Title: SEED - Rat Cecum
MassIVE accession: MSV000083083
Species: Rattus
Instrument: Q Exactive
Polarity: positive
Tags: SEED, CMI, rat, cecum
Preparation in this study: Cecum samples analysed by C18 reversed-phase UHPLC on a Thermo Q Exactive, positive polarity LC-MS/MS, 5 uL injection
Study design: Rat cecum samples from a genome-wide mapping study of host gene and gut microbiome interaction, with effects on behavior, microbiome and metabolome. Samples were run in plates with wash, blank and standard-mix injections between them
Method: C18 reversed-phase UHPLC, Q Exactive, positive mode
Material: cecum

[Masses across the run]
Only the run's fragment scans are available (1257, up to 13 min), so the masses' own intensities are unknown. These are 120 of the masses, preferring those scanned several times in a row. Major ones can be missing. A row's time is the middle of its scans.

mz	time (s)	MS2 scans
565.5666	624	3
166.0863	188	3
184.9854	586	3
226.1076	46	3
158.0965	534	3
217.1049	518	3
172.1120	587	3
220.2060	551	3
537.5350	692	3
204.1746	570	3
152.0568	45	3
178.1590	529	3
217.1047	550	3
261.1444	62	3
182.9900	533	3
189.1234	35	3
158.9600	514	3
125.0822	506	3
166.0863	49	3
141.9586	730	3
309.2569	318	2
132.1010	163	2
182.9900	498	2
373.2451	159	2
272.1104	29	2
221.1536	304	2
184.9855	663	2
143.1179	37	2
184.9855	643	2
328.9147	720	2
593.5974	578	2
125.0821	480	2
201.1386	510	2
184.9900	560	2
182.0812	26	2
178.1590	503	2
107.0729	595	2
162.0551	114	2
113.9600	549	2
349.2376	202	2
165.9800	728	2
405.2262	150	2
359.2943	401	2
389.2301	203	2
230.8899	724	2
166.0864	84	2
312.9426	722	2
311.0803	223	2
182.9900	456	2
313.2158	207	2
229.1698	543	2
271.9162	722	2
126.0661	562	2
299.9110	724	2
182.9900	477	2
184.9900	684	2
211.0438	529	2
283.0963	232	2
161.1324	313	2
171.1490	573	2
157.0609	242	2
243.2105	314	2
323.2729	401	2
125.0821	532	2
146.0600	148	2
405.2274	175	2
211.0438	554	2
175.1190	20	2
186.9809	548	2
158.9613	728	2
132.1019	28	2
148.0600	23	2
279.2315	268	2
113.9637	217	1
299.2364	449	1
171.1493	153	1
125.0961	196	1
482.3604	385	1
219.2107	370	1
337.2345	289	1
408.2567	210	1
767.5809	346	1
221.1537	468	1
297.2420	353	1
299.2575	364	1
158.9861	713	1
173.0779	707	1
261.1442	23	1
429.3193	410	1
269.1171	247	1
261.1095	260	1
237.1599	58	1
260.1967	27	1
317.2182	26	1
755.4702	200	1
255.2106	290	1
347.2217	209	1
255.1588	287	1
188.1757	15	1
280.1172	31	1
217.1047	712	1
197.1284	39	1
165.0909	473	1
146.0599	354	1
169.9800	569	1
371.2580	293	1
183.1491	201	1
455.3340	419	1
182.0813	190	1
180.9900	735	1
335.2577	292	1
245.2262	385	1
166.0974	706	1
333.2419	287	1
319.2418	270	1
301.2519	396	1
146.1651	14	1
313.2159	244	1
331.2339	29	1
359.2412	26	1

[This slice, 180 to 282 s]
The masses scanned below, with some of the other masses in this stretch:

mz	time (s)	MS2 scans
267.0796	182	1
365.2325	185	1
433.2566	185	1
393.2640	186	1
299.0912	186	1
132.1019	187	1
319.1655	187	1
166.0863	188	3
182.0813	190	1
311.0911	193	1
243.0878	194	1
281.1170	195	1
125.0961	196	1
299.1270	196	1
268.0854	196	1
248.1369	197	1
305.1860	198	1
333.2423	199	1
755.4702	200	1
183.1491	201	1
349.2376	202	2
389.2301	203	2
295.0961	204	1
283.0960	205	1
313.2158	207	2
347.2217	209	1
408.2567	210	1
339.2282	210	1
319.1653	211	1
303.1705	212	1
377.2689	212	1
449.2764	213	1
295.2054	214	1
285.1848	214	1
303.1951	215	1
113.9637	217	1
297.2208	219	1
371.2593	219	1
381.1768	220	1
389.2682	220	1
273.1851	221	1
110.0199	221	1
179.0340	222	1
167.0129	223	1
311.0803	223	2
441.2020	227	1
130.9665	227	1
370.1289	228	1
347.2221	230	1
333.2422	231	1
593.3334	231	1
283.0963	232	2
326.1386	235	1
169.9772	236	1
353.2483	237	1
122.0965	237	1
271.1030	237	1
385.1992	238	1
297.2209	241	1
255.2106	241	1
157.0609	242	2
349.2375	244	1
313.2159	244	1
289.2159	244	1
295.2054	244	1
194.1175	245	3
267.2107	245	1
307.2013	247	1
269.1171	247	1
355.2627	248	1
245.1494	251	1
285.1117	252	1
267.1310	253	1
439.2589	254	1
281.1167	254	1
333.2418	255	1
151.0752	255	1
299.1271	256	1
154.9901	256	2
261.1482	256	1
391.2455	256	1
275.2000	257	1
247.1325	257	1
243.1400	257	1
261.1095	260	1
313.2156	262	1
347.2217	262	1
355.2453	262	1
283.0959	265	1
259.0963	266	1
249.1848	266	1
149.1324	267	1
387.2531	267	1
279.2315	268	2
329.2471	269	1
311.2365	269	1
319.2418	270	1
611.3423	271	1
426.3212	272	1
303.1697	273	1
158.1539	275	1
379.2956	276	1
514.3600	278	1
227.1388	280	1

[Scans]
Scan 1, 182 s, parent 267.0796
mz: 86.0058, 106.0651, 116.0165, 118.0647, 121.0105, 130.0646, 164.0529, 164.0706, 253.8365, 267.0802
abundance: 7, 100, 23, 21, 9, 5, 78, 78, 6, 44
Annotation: Ion C12H15N2O3S+, likely [M+H]+ of C12H14N2O3S; structure open. Likely class: Carboxylic acids and derivatives.
Assigned peaks: 86.0058: C3H4NS+ (C9H11NO3 lost); 106.0651: C7H8N+ (C5H7NO3S lost); 116.0165: C4H6NOS+ (C8H9NO2 lost); 118.0647: C8H8N+ (C4H7NO3S lost); 121.0105: C7H5S+ (C5H10N2O3 lost); 130.0646: C9H8N+ (C3H7NO3S lost); 164.0529: C9H10NS+ (C3H5NO3 lost); 164.0706: C9H10NO2+ (C3H5NOS lost); 267.0802: precursor
Candidates for C12H14N2O3S [M+H]+, with the chance of each: O=C(O)CNC(=O)C1CSC(c2ccccc2)N1 (in silico) (0.20); (2-aminoacetyl) 2-phenyl-1,3-thiazolidine-4-carboxylate, NCC(=O)OC(=O)C1CSC(c2ccccc2)N1 (0.04); none of these (0.76)

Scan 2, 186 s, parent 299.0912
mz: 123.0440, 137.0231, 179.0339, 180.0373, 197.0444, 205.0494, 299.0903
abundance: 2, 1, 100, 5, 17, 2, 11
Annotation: The ion is C17H15O5+.
Assigned peaks: 179.0339: C9H7O4+ (C8H8O lost); 197.0444: C9H9O5+ (C8H6 lost); 299.0903: precursor

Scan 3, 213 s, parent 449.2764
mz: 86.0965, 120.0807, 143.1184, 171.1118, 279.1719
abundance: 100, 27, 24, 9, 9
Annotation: Ion C23H37N4O5+, likely [M+H]+ of C23H36N4O5; structure open.
Assigned peaks: 86.0965: C5H12N+; 120.0807: C8H10N+; 143.1184: C7H15N2O+; 171.1118: C8H15N2O2+

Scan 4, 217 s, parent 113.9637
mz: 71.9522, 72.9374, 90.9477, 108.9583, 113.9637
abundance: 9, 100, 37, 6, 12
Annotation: Reads as inorganic or metal-containing ion.

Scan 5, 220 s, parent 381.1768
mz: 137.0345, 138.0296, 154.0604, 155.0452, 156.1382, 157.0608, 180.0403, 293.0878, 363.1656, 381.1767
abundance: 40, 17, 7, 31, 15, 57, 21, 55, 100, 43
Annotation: Ion C17H25N4O6+, likely [M+H]+ of C17H24N4O6; structure open.
Assigned peaks: 137.0345: C6H5N2O2+; 138.0296: C5H4N3O2+; 154.0604: C6H8N3O2+; 155.0452: C6H7N2O3+; 156.1382: C9H18NO+; 157.0608: C6H9N2O3+; 180.0403: C7H6N3O3+; 293.0878: C12H13N4O5+ (C5H12O lost); 363.1656: C17H23N4O5+ (H2O lost); 381.1767: precursor

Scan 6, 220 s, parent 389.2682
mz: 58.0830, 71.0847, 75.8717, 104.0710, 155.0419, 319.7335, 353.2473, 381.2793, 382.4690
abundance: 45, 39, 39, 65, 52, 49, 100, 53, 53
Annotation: Ion C24H37O4+, likely [M+H]+ of C24H36O4; structure open.

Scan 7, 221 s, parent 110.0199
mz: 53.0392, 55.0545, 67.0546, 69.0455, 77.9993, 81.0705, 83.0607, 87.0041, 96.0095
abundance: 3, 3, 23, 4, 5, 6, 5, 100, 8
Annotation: Reads as inorganic or metal-containing ion. This scan alone may not settle the call.

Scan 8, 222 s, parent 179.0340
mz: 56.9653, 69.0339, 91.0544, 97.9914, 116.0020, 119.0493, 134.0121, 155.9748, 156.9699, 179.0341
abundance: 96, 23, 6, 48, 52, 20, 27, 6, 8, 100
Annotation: Best ion formula, uncertain: C9H7O4+. The call may need more than this one scan. Some main peaks are unassigned, so the spectrum may be mixed.

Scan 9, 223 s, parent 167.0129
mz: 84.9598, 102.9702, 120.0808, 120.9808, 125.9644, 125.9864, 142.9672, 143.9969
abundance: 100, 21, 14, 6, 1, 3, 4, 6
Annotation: Likely calcium adduct ion: CaC5H7N2O2+.

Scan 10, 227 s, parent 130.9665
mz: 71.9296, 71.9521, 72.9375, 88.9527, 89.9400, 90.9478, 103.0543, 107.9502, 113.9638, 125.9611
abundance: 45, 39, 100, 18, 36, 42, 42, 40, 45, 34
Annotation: Likely iron adduct ion: FeC2H5NO2+.

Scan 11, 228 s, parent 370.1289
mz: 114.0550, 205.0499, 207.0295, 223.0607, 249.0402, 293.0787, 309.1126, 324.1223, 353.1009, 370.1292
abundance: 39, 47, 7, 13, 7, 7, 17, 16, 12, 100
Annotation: Ion C20H20NO6+, likely [M+H]+ of C20H19NO6; structure open.
Assigned peaks: 114.0550: C5H8NO2+; 205.0499: C11H9O4+ (C9H11NO2 lost); 207.0295: C10H7O5+ (C10H13NO lost); 223.0607: C11H11O5+ (C9H9NO lost); 249.0402: C12H9O6+ (C8H11N lost); 309.1126: C19H17O4+ (CH3NO2 lost); 324.1223: C19H18NO4+ (CH2O2 lost); 353.1009: C20H17O6+ (NH3 lost); 370.1292: precursor
Candidates for C20H19NO6 [M+H]+, with the chance of each: O=C1CC(c2ccccc2)Oc2cc(O)c(C3CCC(C(=O)O)N3)c(O)c21 (in silico) (0.13); none of these (0.87)

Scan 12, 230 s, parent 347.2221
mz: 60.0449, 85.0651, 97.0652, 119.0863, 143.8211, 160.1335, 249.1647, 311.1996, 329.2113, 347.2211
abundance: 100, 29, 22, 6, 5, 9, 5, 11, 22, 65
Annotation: Best ion formula, uncertain: C21H31O4+. This scan alone may not settle the call.

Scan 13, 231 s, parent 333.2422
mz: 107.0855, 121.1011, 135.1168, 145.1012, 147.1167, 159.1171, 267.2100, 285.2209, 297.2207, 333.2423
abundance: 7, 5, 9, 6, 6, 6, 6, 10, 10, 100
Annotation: [M+H]+ of C21H32O3; a weak lead is Alfaxalone, CC(=O)C1CCC2C3CCC4CC(O)CCC4(C)C3C(=O)CC12C or something close to it. Likely class: Steroids and steroid derivatives.
Assigned peaks: 107.0855: C8H11+; 121.1011: C9H13+; 135.1168: C10H15+ (C11H18O3 lost); 145.1012: C11H13+ (C10H20O3 lost); 147.1167: C11H15+ (C10H18O3 lost); 159.1171: C12H15+ (C9H18O3 lost); 267.2100: C20H27+; 285.2209: C20H29O+ (CH4O2 lost); 297.2207: C21H29O+ (2 H2O lost); 333.2423: precursor
Candidates for C21H32O3 [M+H]+, with the chance of each: Alfaxalone, CC(=O)C1CCC2C3CCC4CC(O)CCC4(C)C3C(=O)CC12C (0.47); CC(=O)C1CCC2C3CCC4CC(O)CCC4(C)C3C3OC3C12C (0.06); none of these (0.47)

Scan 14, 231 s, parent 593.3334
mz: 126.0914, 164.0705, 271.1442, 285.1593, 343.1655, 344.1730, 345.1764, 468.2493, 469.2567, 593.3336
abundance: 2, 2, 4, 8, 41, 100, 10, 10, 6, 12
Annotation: Ion C33H45N4O6+, likely [M+H]+ of C33H44N4O6; structure open.
Assigned peaks: 285.1593: C17H21N2O2+; 343.1655: C19H23N2O4+; 344.1730: C19H24N2O4+•; 468.2493: C26H34N3O5+ (C7H11NO lost); 593.3336: precursor
Candidates for C33H44N4O6 [M+H]+, with the chance of each: CCC1=C(C)C(Cc2[nH]c(C=C3N=C(CC4NC(=O)C(C)C4CC)C(C)=C3CCC(=O)O)c(CCC(=O)O)c2C)NC1=O (in silico) (0.16); none of these (0.84)

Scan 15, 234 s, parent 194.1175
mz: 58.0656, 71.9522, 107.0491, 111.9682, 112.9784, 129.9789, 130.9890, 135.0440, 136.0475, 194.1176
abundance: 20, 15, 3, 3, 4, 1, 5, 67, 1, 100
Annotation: Ion C11H16NO2+, likely [M]+ of C11H16NO2; structure open.
Assigned peaks: 58.0656: C3H8N+ (C8H8O2 lost); 107.0491: C7H7O+ (C4H9NO lost); 135.0440: C8H7O2+ (C3H9N lost); 194.1176: precursor
Candidates for C11H16NO2 [M]+, with the chance of each: (4-carboxyphenyl)methyl-trimethylazanium, C[N+](C)(C)Cc1ccc(C(=O)O)cc1 (0.48); (3-carboxyphenyl)methyl-trimethylazanium, C[N+](C)(C)Cc1cccc(C(=O)O)c1 (0.03); none of these (0.49)

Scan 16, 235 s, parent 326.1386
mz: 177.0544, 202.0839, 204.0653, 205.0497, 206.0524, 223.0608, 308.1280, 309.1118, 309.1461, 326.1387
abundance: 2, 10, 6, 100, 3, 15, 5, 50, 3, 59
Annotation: The ion is C19H20NO4+.
Assigned peaks: 204.0653: C11H10NO3+ (C8H10O lost); 205.0497: C11H9O4+ (C8H11N lost); 308.1280: C19H18NO3+ (H2O lost); 309.1118: C19H17O4+ (NH3 lost); 326.1387: precursor

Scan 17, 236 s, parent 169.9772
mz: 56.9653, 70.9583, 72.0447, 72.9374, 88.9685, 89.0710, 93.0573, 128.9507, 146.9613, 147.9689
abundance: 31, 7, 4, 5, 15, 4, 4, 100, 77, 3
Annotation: Reads as inorganic or metal-containing ion.

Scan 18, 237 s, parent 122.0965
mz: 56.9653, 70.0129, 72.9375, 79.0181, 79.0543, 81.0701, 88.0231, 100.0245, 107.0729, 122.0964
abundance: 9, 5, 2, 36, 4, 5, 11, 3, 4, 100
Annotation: Ion C8H12N+, likely [M+H]+ of C8H11N; structure open.

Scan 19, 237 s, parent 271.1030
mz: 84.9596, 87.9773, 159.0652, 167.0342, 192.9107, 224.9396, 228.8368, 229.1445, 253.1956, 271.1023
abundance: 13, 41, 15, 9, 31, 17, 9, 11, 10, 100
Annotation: No confident match or formula.

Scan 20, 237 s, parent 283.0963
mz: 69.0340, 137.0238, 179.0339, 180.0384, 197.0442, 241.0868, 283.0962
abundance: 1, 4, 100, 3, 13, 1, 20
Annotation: Ion C17H15O4+, likely [M+H]+ of C17H14O4; structure open.
Assigned peaks: 179.0339: C9H7O4+ (C8H8 lost); 283.0962: precursor

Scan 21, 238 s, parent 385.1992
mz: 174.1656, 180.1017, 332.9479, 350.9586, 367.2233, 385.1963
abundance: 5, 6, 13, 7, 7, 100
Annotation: The ion is C21H30NaO5+. This ion alone may not settle the call.

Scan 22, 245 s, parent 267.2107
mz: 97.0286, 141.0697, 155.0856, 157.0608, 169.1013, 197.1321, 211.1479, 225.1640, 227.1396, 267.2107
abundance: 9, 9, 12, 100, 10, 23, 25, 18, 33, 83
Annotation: The ion is C20H27+. This scan alone may not settle the call.

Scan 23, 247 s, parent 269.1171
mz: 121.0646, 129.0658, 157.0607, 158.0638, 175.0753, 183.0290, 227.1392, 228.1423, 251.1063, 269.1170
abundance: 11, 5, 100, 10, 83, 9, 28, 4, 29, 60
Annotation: The ion is C17H17O3+. This scan alone may not settle the call.

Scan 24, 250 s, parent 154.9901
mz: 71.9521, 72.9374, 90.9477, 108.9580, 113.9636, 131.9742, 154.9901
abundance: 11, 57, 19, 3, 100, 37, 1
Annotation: Reads as inorganic or metal-containing ion.

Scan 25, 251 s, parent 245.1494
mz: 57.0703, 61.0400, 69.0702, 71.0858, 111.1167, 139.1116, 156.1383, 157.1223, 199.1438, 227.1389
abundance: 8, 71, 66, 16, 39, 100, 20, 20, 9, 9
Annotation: [M+H]+ of C11H20N2O4; best candidate, uncertain: 2-(carbamoylcarbamoyl)-2-ethyl-3-methylhexanoic acid, CCCC(C)C(CC)(C(=O)O)C(=O)NC(N)=O. Likely class: Carboxylic acids and derivatives.
Assigned peaks: 57.0703: C4H9+ (C7H12N2O4 lost); 69.0702: C5H9+ (C6H12N2O4 lost); 71.0858: C5H11+ (C6H10N2O4 lost); 111.1167: C8H15+ (C3H6N2O4 lost); 139.1116: C9H15O+ (C2H6N2O3 lost); 156.1383: C9H18NO+ (C2H3NO3 lost); 157.1223: C9H17O2+ (C2H4N2O2 lost); 199.1438: C10H19N2O2+ (CH2O2 lost); 227.1389: C11H19N2O3+ (H2O lost)
Candidates for C11H20N2O4 [M+H]+, with the chance of each: 2-(carbamoylcarbamoyl)-2-ethyl-3-methylhexanoic acid, CCCC(C)C(CC)(C(=O)O)C(=O)NC(N)=O (0.67); none of these (0.33)

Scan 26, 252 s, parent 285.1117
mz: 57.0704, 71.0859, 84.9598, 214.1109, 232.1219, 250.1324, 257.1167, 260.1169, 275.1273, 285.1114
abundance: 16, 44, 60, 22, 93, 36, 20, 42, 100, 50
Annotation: Likely calcium adduct ion: CaC11H21N2O4+.

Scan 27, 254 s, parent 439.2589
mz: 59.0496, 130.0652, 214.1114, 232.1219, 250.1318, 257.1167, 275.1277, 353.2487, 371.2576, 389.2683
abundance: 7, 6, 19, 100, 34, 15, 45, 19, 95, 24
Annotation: Fragments with one fitting formula: 130.0652 C9H8N+, 59.0496 C3H7O+.

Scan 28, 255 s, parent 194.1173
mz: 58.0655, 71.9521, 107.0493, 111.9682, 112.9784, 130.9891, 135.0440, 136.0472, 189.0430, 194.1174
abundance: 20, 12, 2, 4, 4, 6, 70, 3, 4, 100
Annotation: Ion C11H16NO2+, likely [M]+ of C11H16NO2; structure open.
Assigned peaks: 58.0655: C3H8N+ (C8H8O2 lost); 135.0440: C8H7O2+ (C3H9N lost); 194.1174: precursor
Candidates for C11H16NO2 [M]+, with the chance of each: (4-carboxyphenyl)methyl-trimethylazanium, C[N+](C)(C)Cc1ccc(C(=O)O)cc1 (0.48); (3-carboxyphenyl)methyl-trimethylazanium, C[N+](C)(C)Cc1cccc(C(=O)O)c1 (0.03); none of these (0.49)

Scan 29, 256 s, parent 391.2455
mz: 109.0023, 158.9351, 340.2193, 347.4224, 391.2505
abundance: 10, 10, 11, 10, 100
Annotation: Best ion formula, uncertain: C21H36NaO5+. This ion alone may not settle the call.

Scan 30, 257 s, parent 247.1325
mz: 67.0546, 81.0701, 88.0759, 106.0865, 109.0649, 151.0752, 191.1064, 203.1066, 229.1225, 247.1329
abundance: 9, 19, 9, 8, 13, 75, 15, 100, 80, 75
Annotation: The ion is C15H19O3+. Likely class: Benzopyrans.
Assigned peaks: 67.0546: C5H7+ (C10H12O3 lost); 81.0701: C6H9+ (C9H10O3 lost); 109.0649: C7H9O+ (C8H10O2 lost); 151.0752: C9H11O2+ (C6H8O lost); 191.1064: C12H15O2+ (C3H4O lost); 203.1066: C13H15O2+ (C2H4O lost); 229.1225: C15H17O2+ (H2O lost); 247.1329: precursor

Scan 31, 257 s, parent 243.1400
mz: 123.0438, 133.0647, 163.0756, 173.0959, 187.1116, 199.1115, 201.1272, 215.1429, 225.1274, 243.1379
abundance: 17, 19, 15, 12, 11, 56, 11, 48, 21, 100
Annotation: The ion is C16H19O2+.
Assigned peaks: 123.0438: C7H7O2+ (C9H12 lost); 133.0647: C9H9O+ (C7H10O lost); 163.0756: C10H11O2+ (C6H8 lost); 173.0959: C12H13O+ (C4H6O lost); 187.1116: C13H15O+ (C3H4O lost); 199.1115: C14H15O+ (C2H4O lost); 201.1272: C14H17O+ (C2H2O lost); 215.1429: C15H19O+ (CO lost); 225.1274: C16H17O+ (H2O lost); 243.1379: precursor

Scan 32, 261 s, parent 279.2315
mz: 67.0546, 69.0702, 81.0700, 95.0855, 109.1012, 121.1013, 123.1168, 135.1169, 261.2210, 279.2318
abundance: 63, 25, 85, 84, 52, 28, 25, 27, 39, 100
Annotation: The ion is C18H31O2+. Likely class: Fatty Acyls.
Assigned peaks: 67.0546: C5H7+; 69.0702: C5H9+; 81.0700: C6H9+ (C12H22O2 lost); 95.0855: C7H11+ (C11H20O2 lost); 109.1012: C8H13+ (C10H18O2 lost); 121.1013: C9H13+ (C9H18O2 lost); 123.1168: C9H15+ (C9H16O2 lost); 135.1169: C10H15+ (C8H16O2 lost); 261.2210: C18H29O+ (H2O lost); 279.2318: precursor

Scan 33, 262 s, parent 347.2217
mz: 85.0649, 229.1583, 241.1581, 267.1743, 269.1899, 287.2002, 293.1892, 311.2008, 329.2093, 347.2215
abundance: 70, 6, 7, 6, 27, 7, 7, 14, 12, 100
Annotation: The ion is C21H31O4+. Likely class: Steroids and steroid derivatives.
Assigned peaks: 85.0649: C5H9O+; 229.1583: C16H21O+ (C5H10O3 lost); 241.1581: C17H21O+ (C4H10O3 lost); 267.1743: C19H23O+; 269.1899: C19H25O+ (C2H6O3 lost); 287.2002: C19H27O2+ (C2H4O2 lost); 293.1892: C21H25O+ (3 H2O lost); 311.2008: C21H27O2+ (2 H2O lost); 347.2215: precursor

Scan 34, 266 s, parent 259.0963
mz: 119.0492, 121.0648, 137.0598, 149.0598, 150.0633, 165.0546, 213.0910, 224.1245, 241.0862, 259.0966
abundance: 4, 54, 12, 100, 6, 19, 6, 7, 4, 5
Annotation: Best structure, with high confidence: O-Desmethylangolensin, CC(C(=O)c1ccc(O)cc1O)c1ccc(O)cc1 (C15H14O4, [M+H]+). Likely class: Stilbenes.
Assigned peaks: 121.0648: C8H9O+ (*C(C)c1ccc(O)cc1); 137.0598: C8H9O2+ (C7H6O2 lost); 149.0598: C9H9O2+ (*C(=O)C(C)c1ccc(O)cc1); 165.0546: C9H9O3+ (*C(C)C(=O)c1ccc(O)cc1O); 213.0910: C14H13O2+ (CH2O2 lost); 259.0966: precursor
Candidates for C15H14O4 [M+H]+, with the chance of each: O-Desmethylangolensin, CC(C(=O)c1ccc(O)cc1O)c1ccc(O)cc1 (0.97); none of these (0.03)

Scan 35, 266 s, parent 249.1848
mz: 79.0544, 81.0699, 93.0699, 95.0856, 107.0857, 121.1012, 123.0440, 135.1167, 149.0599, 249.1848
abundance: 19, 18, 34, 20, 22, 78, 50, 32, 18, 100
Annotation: The ion is C16H25O2+.
Assigned peaks: 79.0544: C6H7+ (C10H18O2 lost); 81.0699: C6H9+ (C10H16O2 lost); 93.0699: C7H9+ (C9H16O2 lost); 95.0856: C7H11+ (C9H14O2 lost); 107.0857: C8H11+ (C8H14O2 lost); 121.1012: C9H13+ (C7H12O2 lost); 123.0440: C7H7O2+ (C9H18 lost); 135.1167: C10H15+ (C6H10O2 lost); 149.0599: C9H9O2+ (C7H16 lost); 249.1848: precursor

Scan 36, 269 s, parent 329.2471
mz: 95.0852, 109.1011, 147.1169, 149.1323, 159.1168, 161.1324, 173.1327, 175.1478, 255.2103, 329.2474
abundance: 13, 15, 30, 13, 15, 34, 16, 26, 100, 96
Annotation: The ion is C22H33O2+. Likely class: Steroids and steroid derivatives.
Assigned peaks: 95.0852: C7H11+; 109.1011: C8H13+; 147.1169: C11H15+ (C11H18O2 lost); 149.1323: C11H17+ (C11H16O2 lost); 159.1168: C12H15+ (C10H18O2 lost); 161.1324: C12H17+ (C10H16O2 lost); 173.1327: C13H17+ (C9H16O2 lost); 175.1478: C13H19+ (C9H14O2 lost); 255.2103: C19H27+ (C3H6O2 lost); 329.2474: precursor

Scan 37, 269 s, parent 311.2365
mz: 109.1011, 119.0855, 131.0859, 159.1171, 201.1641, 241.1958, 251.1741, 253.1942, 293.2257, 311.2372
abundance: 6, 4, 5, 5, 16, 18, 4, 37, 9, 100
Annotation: The ion is C22H31O+. Likely class: Steroids and steroid derivatives.
Assigned peaks: 109.1011: C8H13+; 119.0855: C9H11+ (C13H20O lost); 131.0859: C10H11+ (C12H20O lost); 159.1171: C12H15+ (C10H16O lost); 201.1641: C15H21+ (C7H10O lost); 241.1958: C18H25+ (C4H6O lost); 253.1942: C19H25+ (C3H6O lost); 293.2257: C22H29+ (H2O lost); 311.2372: precursor

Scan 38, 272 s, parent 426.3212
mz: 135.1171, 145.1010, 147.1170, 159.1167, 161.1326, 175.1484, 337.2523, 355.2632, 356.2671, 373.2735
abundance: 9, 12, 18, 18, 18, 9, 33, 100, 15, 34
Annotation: Tentative: cholic acid (C24H40O5, [M+NH4]+), CC(CCC(=O)O)C1CCC2C3C(O)CC4CC(O)CCC4(C)C3CC(O)C12C, or a close isomer. Compound class: Lipids and lipid-like molecules > Steroids and steroid derivatives.
Assigned peaks: 135.1171: C10H15+; 145.1010: C11H13+; 147.1170: C11H15+; 159.1167: C12H15+; 161.1326: C12H17+; 175.1484: C13H19+; 337.2523: C24H33O+; 355.2632: C24H35O2+; 373.2735: C24H37O3+ (2 H2O + NH3 lost)

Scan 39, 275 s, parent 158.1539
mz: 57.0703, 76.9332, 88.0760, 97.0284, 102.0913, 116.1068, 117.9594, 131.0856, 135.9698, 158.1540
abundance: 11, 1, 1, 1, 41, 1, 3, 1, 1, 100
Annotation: Ion C9H20NO+, likely [M+H]+ of C9H19NO; structure open.
Assigned peaks: 57.0703: C4H9+ (C5H11NO lost); 102.0913: C5H12NO+ (C4H8 lost); 158.1540: precursor

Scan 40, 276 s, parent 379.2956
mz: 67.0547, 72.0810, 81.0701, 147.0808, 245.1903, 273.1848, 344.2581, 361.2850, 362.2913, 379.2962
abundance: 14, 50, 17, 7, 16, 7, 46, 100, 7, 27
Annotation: Ion C22H39N2O3+, likely [M+H]+ of C22H38N2O3; structure open.
Assigned peaks: 67.0547: C5H7+; 72.0810: C4H10N+; 81.0701: C6H9+; 147.0808: C10H11O+; 245.1903: C17H25O+ (C5H14N2O2 lost); 344.2581: C22H34NO2+ (H2O + NH3 lost); 361.2850: C22H37N2O2+ (H2O lost); 379.2962: precursor

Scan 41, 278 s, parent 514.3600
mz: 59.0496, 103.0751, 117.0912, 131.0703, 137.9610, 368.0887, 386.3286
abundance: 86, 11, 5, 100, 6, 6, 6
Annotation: Ion C24H52NO10+, likely [M+NH4]+ of C24H48O10; structure open.
Assigned peaks: 59.0496: C3H7O+; 103.0751: C5H11O2+; 117.0912: C6H13O2+; 131.0703: C6H11O3+
Candidates for C24H48O10 [M+NH4]+, with the chance of each: CC(O)COC(C)COC(C)COC(C)COC(C)COC(C)COC(C)COC(C)C(=O)O (in silico) (0.16); CC(O)COC(C)COC(C)COC(C)C(=O)OC(C)COC(C)COC(C)COC(C)CO (0.08); CC(O)COC(C)COC(C)COC(C)COC(C)COC(C)COC(C)COCCC(=O)O (0.04); none of these (0.72)

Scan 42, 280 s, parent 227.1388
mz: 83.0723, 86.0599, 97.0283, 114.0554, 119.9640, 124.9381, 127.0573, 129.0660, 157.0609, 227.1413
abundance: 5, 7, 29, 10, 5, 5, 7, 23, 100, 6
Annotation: Ion C11H19N2O3+, likely [M+H]+ of C11H18N2O3; structure open. Likely class: Azolidines.
Assigned peaks: 86.0599: C4H8NO+ (C7H11NO2 lost); 97.0283: C5H5O2+ (C6H14N2O lost); 114.0554: C5H8NO2+ (C6H11NO lost); 129.0660: C5H9N2O2+ (C6H10O lost); 157.0609: C6H9N2O3+ (C5H10 lost); 227.1413: precursor

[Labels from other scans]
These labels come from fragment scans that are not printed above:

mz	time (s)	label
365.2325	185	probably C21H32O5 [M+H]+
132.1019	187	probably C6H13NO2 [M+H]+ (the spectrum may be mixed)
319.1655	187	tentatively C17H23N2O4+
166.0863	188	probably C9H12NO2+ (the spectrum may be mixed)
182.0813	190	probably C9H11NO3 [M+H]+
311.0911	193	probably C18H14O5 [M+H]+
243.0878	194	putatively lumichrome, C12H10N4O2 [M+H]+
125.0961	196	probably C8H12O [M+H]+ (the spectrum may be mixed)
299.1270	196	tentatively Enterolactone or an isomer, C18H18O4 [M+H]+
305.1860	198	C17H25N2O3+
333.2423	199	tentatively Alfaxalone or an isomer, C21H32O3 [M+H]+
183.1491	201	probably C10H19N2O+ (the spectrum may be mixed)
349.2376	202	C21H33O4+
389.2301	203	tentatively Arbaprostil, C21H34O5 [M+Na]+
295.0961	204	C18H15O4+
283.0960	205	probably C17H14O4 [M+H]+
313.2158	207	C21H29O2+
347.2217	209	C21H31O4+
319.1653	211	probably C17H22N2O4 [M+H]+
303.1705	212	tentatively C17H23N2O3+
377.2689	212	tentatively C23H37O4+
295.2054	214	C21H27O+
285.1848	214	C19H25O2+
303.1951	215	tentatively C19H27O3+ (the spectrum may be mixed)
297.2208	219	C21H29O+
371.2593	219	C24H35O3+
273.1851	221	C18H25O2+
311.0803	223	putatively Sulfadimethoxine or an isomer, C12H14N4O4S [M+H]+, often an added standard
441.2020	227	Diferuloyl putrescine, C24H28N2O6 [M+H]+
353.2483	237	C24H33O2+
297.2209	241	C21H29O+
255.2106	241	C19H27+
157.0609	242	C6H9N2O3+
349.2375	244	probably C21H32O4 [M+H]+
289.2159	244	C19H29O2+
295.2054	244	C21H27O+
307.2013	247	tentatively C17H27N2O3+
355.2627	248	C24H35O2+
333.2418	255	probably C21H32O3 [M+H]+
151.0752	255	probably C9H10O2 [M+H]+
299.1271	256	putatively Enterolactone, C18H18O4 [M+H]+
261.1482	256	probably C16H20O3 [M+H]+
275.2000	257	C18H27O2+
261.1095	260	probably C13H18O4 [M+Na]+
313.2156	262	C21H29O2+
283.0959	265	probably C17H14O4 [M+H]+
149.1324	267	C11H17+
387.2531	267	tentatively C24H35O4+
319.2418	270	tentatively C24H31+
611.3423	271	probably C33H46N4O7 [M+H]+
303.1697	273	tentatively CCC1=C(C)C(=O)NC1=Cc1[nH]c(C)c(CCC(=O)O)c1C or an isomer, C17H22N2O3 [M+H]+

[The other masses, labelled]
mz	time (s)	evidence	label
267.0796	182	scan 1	probably C12H14N2O3S [M+H]+
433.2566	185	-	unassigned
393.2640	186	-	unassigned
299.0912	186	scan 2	C17H15O5+
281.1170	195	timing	probably [M+H-H2O]+ of the molecule that gives 299.1270 (tentatively Enterolactone or an isomer)
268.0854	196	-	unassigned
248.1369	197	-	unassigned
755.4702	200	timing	probably [2M+Na]+ of the molecule that gives 389.2301 (tentatively Arbaprostil)
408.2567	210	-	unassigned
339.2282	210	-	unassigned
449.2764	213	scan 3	probably C23H36N4O5 [M+H]+
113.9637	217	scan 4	probably an inorganic or metal-containing ion
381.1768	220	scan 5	probably C17H24N4O6 [M+H]+
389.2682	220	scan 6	probably C24H36O4 [M+H]+
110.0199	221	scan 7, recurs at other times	probably an inorganic or metal-containing ion (perhaps background, or a peak's tail)
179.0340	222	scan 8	tentatively C9H7O4+ (the spectrum may be mixed)
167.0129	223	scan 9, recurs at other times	probably a calcium adduct ion (perhaps background, or a peak's tail)
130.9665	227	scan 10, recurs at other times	probably an iron adduct ion (perhaps background, or a peak's tail)
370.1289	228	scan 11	probably C20H19NO6 [M+H]+
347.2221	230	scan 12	tentatively C21H31O4+
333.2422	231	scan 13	tentatively Alfaxalone or an isomer, C21H32O3 [M+H]+
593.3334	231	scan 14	probably C33H44N4O6 [M+H]+
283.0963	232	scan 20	probably C17H14O4 [M+H]+
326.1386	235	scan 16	C19H20NO4+
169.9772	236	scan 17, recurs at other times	probably an inorganic or metal-containing ion (perhaps background, or a peak's tail)
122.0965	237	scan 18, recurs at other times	probably C8H11N [M+H]+ (perhaps background, or a peak's tail)
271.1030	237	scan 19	unassigned
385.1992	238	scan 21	probably C21H30NaO5+
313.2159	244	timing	probably [M+H-2H2O]+ of the molecule that gives 349.2375 (C21H32O4)
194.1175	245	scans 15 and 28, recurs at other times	probably C11H16NO2 [M]+ (perhaps background, or a peak's tail)
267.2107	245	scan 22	probably C20H27+
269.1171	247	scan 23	probably C17H17O3+
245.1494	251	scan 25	tentatively 2-(carbamoylcarbamoyl)-2-ethyl-3-methylhexanoic acid, C11H20N2O4 [M+H]+
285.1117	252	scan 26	probably a calcium adduct ion
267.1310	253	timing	probably [M+Na]+ of the molecule that gives 245.1494 (C11H20N2O4)
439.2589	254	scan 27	unassigned
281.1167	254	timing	probably [M+H-H2O]+ of the molecule that gives 299.1271 (putatively Enterolactone)
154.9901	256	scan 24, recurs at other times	probably an inorganic or metal-containing ion (perhaps background, or a peak's tail)
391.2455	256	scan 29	tentatively C21H36NaO5+
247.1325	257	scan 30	C15H19O3+
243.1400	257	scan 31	C16H19O2+
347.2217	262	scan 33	C21H31O4+
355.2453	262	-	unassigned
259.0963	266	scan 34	O-Desmethylangolensin, C15H14O4 [M+H]+
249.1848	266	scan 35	C16H25O2+
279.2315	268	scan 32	C18H31O2+
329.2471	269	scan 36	C22H33O2+
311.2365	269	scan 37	C22H31O+
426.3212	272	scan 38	tentatively cholic acid or an isomer, C24H40O5 [M+NH4]+
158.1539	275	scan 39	probably C9H19NO [M+H]+
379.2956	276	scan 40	probably C22H38N2O3 [M+H]+
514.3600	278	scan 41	probably C24H48O10 [M+NH4]+
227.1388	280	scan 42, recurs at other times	probably C11H18N2O3 [M+H]+ (perhaps background, or a peak's tail)

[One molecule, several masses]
- At 196 s, 2 masses probably come from one molecule, tentatively Enterolactone or an isomer (C18H18O4): 299.1270 [M+H]+ and 281.1170 [M+H-H2O]+.
- At 203 s, 2 masses probably come from one molecule, tentatively Arbaprostil (C21H34O5): 389.2301 [M+Na]+ and 755.4702 [2M+Na]+.
- At 244 s, 2 masses probably come from one molecule, C21H32O4: 349.2375 [M+H]+ and 313.2159 [M+H-2H2O]+.
- At 251 s, 2 masses probably come from one molecule, tentatively 2-(carbamoylcarbamoyl)-2-ethyl-3-methylhexanoic acid (C11H20N2O4): 245.1494 [M+H]+ and 267.1310 [M+Na]+.
- At 256 s, 2 masses probably come from one molecule, putatively Enterolactone (C18H18O4): 299.1271 [M+H]+ and 281.1167 [M+H-H2O]+.